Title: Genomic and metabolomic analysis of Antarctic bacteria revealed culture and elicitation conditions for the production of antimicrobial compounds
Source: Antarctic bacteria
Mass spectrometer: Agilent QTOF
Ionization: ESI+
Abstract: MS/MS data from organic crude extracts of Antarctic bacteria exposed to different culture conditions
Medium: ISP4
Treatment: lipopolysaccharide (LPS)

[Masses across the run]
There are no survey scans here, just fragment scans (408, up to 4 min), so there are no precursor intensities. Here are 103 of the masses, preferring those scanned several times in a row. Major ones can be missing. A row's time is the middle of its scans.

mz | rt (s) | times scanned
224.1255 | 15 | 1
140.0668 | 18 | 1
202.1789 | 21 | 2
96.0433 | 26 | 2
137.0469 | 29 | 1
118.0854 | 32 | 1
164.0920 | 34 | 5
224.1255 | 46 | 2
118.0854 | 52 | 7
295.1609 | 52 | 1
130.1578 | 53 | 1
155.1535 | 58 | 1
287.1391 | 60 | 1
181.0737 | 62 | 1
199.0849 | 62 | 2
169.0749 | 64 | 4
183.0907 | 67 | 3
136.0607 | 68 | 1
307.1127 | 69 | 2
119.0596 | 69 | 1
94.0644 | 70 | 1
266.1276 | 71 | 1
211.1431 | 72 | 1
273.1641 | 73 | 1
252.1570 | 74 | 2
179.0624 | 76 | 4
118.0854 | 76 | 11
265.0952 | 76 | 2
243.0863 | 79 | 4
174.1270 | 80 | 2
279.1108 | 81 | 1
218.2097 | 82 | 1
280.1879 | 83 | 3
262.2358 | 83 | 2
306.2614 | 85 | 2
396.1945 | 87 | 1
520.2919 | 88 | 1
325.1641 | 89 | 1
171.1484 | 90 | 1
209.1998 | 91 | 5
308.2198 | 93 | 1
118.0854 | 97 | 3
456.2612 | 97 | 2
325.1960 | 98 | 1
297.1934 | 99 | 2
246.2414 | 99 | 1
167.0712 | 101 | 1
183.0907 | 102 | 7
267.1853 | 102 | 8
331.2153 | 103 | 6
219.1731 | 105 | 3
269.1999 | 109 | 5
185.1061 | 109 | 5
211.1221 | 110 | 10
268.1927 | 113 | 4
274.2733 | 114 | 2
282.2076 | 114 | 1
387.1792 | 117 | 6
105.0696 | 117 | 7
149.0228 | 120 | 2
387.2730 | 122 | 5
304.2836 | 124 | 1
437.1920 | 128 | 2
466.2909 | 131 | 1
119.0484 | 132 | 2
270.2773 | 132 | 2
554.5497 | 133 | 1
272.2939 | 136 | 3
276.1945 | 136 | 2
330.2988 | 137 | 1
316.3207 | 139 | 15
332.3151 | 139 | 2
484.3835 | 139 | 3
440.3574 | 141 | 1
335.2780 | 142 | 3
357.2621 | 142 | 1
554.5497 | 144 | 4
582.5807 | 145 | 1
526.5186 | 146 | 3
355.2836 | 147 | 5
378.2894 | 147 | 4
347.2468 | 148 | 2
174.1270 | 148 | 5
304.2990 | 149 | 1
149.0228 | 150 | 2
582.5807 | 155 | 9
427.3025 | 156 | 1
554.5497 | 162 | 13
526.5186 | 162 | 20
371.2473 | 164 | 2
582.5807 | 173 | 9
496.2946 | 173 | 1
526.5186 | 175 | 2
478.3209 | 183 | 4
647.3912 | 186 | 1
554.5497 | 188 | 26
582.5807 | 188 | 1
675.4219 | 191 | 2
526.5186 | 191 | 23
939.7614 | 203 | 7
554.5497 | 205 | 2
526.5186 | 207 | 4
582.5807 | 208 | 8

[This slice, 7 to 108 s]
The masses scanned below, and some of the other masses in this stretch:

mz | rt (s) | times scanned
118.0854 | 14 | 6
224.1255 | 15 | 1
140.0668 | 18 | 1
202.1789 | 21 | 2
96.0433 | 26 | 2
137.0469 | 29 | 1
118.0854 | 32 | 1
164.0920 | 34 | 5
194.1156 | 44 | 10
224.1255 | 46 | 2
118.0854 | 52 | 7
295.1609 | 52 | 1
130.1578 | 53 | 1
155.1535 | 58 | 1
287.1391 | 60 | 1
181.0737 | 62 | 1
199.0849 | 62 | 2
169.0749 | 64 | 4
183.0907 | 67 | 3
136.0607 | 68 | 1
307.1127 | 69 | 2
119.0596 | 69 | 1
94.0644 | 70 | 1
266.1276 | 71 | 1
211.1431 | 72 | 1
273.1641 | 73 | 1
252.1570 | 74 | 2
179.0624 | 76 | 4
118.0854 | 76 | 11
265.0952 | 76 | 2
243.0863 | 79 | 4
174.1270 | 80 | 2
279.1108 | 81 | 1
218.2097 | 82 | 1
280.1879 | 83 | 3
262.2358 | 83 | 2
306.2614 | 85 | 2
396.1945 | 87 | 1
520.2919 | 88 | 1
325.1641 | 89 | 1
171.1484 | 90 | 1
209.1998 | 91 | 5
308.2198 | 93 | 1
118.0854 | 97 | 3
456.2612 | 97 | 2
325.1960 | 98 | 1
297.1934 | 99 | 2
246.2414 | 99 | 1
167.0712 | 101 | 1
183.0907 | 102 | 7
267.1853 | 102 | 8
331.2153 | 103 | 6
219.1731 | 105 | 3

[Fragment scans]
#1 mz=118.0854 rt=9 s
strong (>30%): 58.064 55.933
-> Composition C5H12NO2+; not identified further.
Peaks:
- 58.064 C3H8N+ (C2H4O2 lost)

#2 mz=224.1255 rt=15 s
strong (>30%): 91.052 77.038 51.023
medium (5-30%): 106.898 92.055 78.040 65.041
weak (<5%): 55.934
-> Composition C12H18NO3+; not identified further. A better scan would help confirm this.
Peaks:
- 51.023 C4H3+ (C8H15NO3 lost)
- 77.038 C6H5+ (C6H13NO3 lost)

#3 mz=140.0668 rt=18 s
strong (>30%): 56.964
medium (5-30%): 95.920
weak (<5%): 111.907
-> Best ion formula, uncertain: C5H11NNaO2+. Another ion of the same compound would help confirm this. Much of the strong signal is not assigned to this ion.

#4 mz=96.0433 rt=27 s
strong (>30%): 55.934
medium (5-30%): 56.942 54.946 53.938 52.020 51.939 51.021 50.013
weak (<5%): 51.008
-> Composition C5H6NO+; not identified further. A better scan would help confirm this. Much of the strong signal is not assigned to this ion.

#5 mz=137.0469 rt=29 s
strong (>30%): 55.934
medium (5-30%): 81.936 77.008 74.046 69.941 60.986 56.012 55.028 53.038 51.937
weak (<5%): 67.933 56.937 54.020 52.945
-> Formula: undetermined. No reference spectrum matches.

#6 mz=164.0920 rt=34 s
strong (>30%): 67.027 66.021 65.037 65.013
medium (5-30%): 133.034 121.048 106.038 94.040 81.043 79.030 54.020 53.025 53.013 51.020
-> [M+H]+ of C7H9N5, probably 6-dimethylaminopurine, CN(C)c1ncnc2nc[nH]c12.
Peaks:
- 53.013 C2HN2+ (C5H9N3 lost)
- 65.013 C3HN2+ (C4H9N3 lost)
- 79.030 C4H3N2+ (C3H7N3 lost)
- 81.043 C4H5N2+ (C3H5N3 lost)
- 94.040 C4H4N3+ (C3H6N2 lost)
- 106.038 C5H4N3+ (C2H6N2 lost)
Structure candidates for C7H9N5 [M+H]+, most likely first:
- 0.83 6-dimethylaminopurine, CN(C)c1ncnc2nc[nH]c12
- 0.17 other

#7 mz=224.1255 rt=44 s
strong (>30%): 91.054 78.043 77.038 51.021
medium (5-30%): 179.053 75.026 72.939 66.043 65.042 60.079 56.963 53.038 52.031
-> Best ion formula, uncertain: C12H18NO3+. A better scan would help confirm this.
Peaks:
- 51.021 C4H3+ (C8H15NO3 lost)
- 53.038 C4H5+ (C8H13NO3 lost)
- 77.038 C6H5+ (C6H13NO3 lost)
- 91.054 C7H7+ (C5H11NO3 lost)

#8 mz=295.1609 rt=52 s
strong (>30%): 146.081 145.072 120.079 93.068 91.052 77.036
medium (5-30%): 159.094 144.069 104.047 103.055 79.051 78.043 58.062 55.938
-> Fragments with one fitting formula: 146.081 C6H12NO3+. Formula: undetermined. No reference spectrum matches.

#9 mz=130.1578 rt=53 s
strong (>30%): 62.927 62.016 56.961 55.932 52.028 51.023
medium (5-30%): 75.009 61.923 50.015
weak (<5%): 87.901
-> Best ion formula, uncertain: C8H20N+. A better scan would help confirm this. Much of the strong signal is not assigned to this ion.

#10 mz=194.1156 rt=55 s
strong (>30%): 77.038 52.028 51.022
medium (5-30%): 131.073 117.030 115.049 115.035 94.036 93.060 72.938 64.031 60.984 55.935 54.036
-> Likely formula C11H15NO2 ([M+H]+, ion C11H16NO2+).
Peaks:
- 51.022 C4H3+ (C7H13NO2 lost)
- 77.038 C6H5+ (C5H11NO2 lost)

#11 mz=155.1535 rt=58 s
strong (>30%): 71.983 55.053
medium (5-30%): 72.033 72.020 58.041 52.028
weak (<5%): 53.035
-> Likely formula C9H18N2 ([M+H]+, ion C9H19N2+). Much of the strong signal is not assigned to this ion.

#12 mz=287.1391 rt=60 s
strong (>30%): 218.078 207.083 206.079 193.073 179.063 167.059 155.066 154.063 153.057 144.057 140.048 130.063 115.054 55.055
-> Fragments with one fitting formula: 115.054 C9H7+, 55.055 C4H7+. Formula: undetermined. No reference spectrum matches.

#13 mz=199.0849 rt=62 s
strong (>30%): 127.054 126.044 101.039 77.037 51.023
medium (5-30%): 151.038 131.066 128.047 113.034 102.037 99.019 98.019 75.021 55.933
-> Best ion formula, uncertain: C12H11N2O+. Another ion of the same compound would help confirm this.
Peaks:
- 51.023 C4H3+ (C8H8N2O lost)
- 77.037 C6H5+ (C6H6N2O lost)
- 101.039 C8H5+ (C4H6N2O lost)
- 127.054 C10H7+ (C2H4N2O lost)

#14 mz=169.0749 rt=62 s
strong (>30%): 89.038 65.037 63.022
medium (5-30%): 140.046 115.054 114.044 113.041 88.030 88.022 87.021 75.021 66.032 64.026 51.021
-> [M+H]+ of C11H8N2; best candidate, uncertain: Norharman, c1ccc2c(c1)[nH]c1cnccc12.
Peaks:
- 51.021 C4H3+ (C7H6N2 lost)
- 63.022 C5H3+ (C6H6N2 lost)
- 65.037 C5H5+ (C6H4N2 lost)
- 89.038 C7H5+ (C4H4N2 lost)
- 115.054 C9H7+ (C2H2N2 lost)
Structure candidates for C11H8N2 [M+H]+, most likely first:
- 0.53 Norharman, c1ccc2c(c1)[nH]c1cnccc12
- 0.04 C1=Cc2c[nH]c3cccc(c23)C=N1
- 0.43 other

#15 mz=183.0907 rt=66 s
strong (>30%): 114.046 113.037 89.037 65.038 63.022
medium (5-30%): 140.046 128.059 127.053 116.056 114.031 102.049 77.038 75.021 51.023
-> [M+H]+ of C12H10N2; best candidate, uncertain: Harman, Cc1nccc2c1[nH]c1ccccc12.
Peaks:
- 51.023 C4H3+ (C8H8N2 lost)
- 63.022 C5H3+ (C7H8N2 lost)
- 65.038 C5H5+ (C7H6N2 lost)
- 77.038 C6H5+ (C6H6N2 lost)
- 89.037 C7H5+ (C5H6N2 lost)
- 113.037 C9H5+ (C3H6N2 lost)
- 127.053 C10H7+ (C2H4N2 lost)
Structure candidates for C12H10N2 [M+H]+, most likely first:
- 0.52 Harman, Cc1nccc2c1[nH]c1ccccc12
- 0.03 Marinoquinoline A, Cc1nc2ccccc2c2cc[nH]c12
- 0.45 other

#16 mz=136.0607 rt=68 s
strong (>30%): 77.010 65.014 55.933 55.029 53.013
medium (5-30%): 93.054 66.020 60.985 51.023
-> Composition C5H6N5+; not identified further. Much of the strong signal is not assigned to this ion.

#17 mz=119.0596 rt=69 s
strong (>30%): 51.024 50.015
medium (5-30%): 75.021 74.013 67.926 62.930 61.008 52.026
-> Likely formula C7H6N2 ([M+H]+, ion C7H7N2+).
Peaks:
- 51.024 C4H3+ (C3H4N2 lost)

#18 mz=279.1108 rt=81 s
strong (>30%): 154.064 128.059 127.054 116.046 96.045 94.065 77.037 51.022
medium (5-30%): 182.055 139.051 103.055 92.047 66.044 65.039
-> Likely formula C17H14N2O2 ([M+H]+, ion C17H15N2O2+).
Peaks:
- 51.022 C4H3+
- 65.039 C5H5+
- 77.037 C6H5+
- 94.065 C6H8N+ (C11H7NO2 lost)
- 96.045 C5H6NO+ (C12H9NO lost)
- 103.055 C8H7+ (C9H8N2O2 lost)
- 127.054 C10H7+ (C7H8N2O2 lost)
- 139.051 C6H7N2O2+ (C11H8 lost)
- 154.064 C11H8N+ (C6H7NO2 lost)

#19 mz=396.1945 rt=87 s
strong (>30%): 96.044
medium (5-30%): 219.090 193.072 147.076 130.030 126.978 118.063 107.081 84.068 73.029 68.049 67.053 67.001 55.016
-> Fragments with one fitting formula: 73.029 C3H5O2+. Ranked ion formulas (unconfirmed): C19H30N3O4S+, score 0.11. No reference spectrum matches.

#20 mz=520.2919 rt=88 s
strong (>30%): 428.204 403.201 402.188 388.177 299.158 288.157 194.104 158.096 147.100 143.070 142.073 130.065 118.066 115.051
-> Fragments with one fitting formula: 158.096 C11H12N+, 130.065 C9H8N+. Possible markers: 130.065 (indole methylene). Formula: undetermined. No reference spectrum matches.

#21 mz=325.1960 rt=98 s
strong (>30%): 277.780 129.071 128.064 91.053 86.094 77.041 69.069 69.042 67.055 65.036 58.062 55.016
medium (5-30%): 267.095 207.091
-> Fragments with one fitting formula: 69.069 C5H9+, 67.055 C5H7+, 55.016 C3H3O+. Formula: undetermined. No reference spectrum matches.

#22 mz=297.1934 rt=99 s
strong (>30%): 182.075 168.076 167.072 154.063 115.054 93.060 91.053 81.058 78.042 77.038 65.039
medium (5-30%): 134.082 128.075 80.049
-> Likely formula C19H24N2O ([M+H]+, ion C19H25N2O+). A better scan would help confirm this.
Peaks:
- 65.039 C5H5+
- 77.038 C6H5+
- 80.049 C5H6N+
- 91.053 C7H7+
- 115.054 C9H7+ (C10H18N2O lost)
- 154.063 C11H8N+ (C8H17NO lost)

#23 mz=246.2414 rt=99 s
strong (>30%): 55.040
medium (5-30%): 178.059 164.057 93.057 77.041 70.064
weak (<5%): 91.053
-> Best ion formula, uncertain: C14H32NO2+. A better scan would help confirm this.
Peaks:
- 70.064 C4H8N+

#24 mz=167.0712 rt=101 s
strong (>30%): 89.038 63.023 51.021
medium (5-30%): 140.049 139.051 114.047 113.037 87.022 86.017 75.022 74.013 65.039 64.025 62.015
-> Fragments with one fitting formula: 65.039 C5H5+, 63.023 C5H3+. Ranked ion formulas (unconfirmed): C9H11O3+, score 0.36. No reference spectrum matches.

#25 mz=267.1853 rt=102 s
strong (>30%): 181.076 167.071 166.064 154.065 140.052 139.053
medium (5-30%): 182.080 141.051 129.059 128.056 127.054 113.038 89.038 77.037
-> Probably not a sample metabolite as such: calcium adduct ion, CaC14H29NO+.

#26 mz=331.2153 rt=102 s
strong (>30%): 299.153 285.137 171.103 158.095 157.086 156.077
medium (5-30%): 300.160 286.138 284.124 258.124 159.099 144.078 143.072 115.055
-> [M]+ of C23H27N2; best candidate, uncertain: CN1C(=CC2=[N+](C)c3ccccc3C2(C)C)C(C)(C)c2ccccc21. Much of the strong signal is not assigned to this ion.

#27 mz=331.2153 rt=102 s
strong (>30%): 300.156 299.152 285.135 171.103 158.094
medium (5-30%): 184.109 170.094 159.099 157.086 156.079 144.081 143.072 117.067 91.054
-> [M]+ of C23H27N2; best candidate, uncertain: CN1C(=CC2=[N+](C)c3ccccc3C2(C)C)C(C)(C)c2ccccc21.
Peaks:
- 91.054 C7H7+
- 144.081 C10H10N+ (C13H17N lost)
- 156.079 C11H10N+ (C12H17N lost)
- 158.094 C11H12N+ (C12H15N lost)
Structure candidates for C23H27N2 [M]+, most likely first:
- 0.60 CN1C(=CC2=[N+](C)c3ccccc3C2(C)C)C(C)(C)c2ccccc21
- 0.40 other

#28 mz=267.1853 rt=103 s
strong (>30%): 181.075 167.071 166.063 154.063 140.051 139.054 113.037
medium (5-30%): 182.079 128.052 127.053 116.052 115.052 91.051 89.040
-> Probably not a sample metabolite as such: calcium adduct ion, CaC14H29NO+.

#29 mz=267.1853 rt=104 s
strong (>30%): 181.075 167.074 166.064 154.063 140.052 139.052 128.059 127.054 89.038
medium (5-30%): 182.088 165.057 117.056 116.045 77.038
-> Probably not a sample metabolite as such: calcium adduct ion, CaC14H29NO+.

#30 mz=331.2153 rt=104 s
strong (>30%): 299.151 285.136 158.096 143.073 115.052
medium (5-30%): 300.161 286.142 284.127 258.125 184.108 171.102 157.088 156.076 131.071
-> [M]+ of C23H27N2; best candidate, uncertain: CN1C(=CC2=[N+](C)c3ccccc3C2(C)C)C(C)(C)c2ccccc21.

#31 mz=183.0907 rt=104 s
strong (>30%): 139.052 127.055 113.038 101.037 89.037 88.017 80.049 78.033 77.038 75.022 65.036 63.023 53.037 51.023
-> Likely formula C12H10N2 ([M+H]+, ion C12H11N2+). A better scan would help confirm this.
Peaks:
- 51.023 C4H3+ (C8H8N2 lost)
- 53.037 C4H5+ (C8H6N2 lost)
- 63.023 C5H3+ (C7H8N2 lost)
- 77.038 C6H5+ (C6H6N2 lost)
- 78.033 C5H4N+ (C7H7N lost)
- 80.049 C5H6N+ (C7H5N lost)
- 101.037 C8H5+ (C4H6N2 lost)
- 113.038 C9H5+ (C3H6N2 lost)
- 127.055 C10H7+ (C2H4N2 lost)
- 139.052 C11H7+ (CH4N2 lost)
Structure candidates for C12H10N2 [M+H]+, most likely first:
- 0.18 5,10-dihydrophenazine, c1ccc2c(c1)Nc1ccccc1N2
- 0.04 9H-carbazol-3-amine, Nc1ccc2[nH]c3ccccc3c2c1
- 0.78 other

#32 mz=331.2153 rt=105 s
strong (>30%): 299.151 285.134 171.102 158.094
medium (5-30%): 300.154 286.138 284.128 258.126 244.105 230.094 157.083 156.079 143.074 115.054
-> Best ion formula, uncertain: C23H27N2+. A better scan would help confirm this. Much of the strong signal is not assigned to this ion.

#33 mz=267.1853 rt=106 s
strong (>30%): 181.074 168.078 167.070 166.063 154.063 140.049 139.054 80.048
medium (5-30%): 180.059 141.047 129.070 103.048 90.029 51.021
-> Probably not a sample metabolite as such: calcium adduct ion, CaC14H29NO+.

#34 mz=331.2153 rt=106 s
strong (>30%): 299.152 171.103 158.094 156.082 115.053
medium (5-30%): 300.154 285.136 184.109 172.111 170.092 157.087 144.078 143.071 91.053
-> [M]+ of C23H27N2; best candidate, uncertain: CN1C(=CC2=[N+](C)c3ccccc3C2(C)C)C(C)(C)c2ccccc21.
Peaks:
- 91.053 C7H7+
- 115.053 C9H7+
- 158.094 C11H12N+ (C12H15N lost)
- 172.111 C12H14N+ (C11H13N lost)
Structure candidates for C23H27N2 [M]+, most likely first:
- 0.58 CN1C(=CC2=[N+](C)c3ccccc3C2(C)C)C(C)(C)c2ccccc21
- 0.42 other

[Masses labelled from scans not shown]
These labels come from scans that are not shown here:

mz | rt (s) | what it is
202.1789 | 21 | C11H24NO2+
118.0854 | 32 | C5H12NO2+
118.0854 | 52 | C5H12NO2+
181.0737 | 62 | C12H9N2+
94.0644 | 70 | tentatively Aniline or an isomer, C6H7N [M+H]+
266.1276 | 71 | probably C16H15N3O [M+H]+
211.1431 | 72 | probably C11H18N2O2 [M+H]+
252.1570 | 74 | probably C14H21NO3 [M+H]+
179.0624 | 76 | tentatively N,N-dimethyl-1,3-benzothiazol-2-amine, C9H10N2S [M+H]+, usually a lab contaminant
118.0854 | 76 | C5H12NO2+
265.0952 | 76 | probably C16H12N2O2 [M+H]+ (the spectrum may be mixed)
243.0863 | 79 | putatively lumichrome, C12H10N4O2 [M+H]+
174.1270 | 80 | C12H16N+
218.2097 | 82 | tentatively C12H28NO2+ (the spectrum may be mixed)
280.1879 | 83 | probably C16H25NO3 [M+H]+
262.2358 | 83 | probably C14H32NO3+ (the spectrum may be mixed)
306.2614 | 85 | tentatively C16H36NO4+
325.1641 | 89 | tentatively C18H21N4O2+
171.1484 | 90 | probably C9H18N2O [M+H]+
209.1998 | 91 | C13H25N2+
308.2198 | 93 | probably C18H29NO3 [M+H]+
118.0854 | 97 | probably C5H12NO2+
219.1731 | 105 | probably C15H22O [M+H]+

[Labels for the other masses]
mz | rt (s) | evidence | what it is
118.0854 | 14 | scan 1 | C5H12NO2+
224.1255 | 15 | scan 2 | probably C12H18NO3+
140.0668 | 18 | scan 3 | tentatively C5H11NNaO2+ (the spectrum may be mixed)
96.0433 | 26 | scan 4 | probably C5H6NO+ (the spectrum may be mixed)
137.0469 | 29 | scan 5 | unlabelled
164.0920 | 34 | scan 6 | likely 6-dimethylaminopurine, C7H9N5 [M+H]+
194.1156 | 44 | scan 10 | probably C11H15NO2 [M+H]+
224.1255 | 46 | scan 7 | tentatively C12H18NO3+
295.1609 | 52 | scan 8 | unlabelled
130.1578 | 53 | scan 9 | tentatively C8H20N+ (the spectrum may be mixed)
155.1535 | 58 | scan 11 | probably C9H18N2 [M+H]+ (the spectrum may be mixed)
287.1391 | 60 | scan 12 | unlabelled
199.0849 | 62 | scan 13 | tentatively C12H11N2O+
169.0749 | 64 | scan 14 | tentatively Norharman, C11H8N2 [M+H]+
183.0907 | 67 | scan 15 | tentatively Harman, C12H10N2 [M+H]+
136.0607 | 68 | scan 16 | probably C5H6N5+ (the spectrum may be mixed)
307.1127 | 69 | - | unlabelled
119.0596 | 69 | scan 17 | probably C7H6N2 [M+H]+
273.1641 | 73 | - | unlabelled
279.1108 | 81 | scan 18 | probably C17H14N2O2 [M+H]+
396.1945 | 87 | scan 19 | unlabelled
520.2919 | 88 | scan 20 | unlabelled
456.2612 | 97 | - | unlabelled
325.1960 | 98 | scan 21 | unlabelled
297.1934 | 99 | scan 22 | probably C19H24N2O [M+H]+
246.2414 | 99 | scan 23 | tentatively C14H32NO2+
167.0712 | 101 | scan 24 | unlabelled
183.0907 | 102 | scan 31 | probably C12H10N2 [M+H]+
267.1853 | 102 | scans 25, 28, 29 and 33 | probably a calcium adduct ion
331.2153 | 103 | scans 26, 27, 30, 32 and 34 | tentatively CN1C(=CC2=[N+](C)c3ccccc3C2(C)C)C(C)(C)c2ccccc21, C23H27N2 [M]+ (the spectrum may be mixed), usually a lab contaminant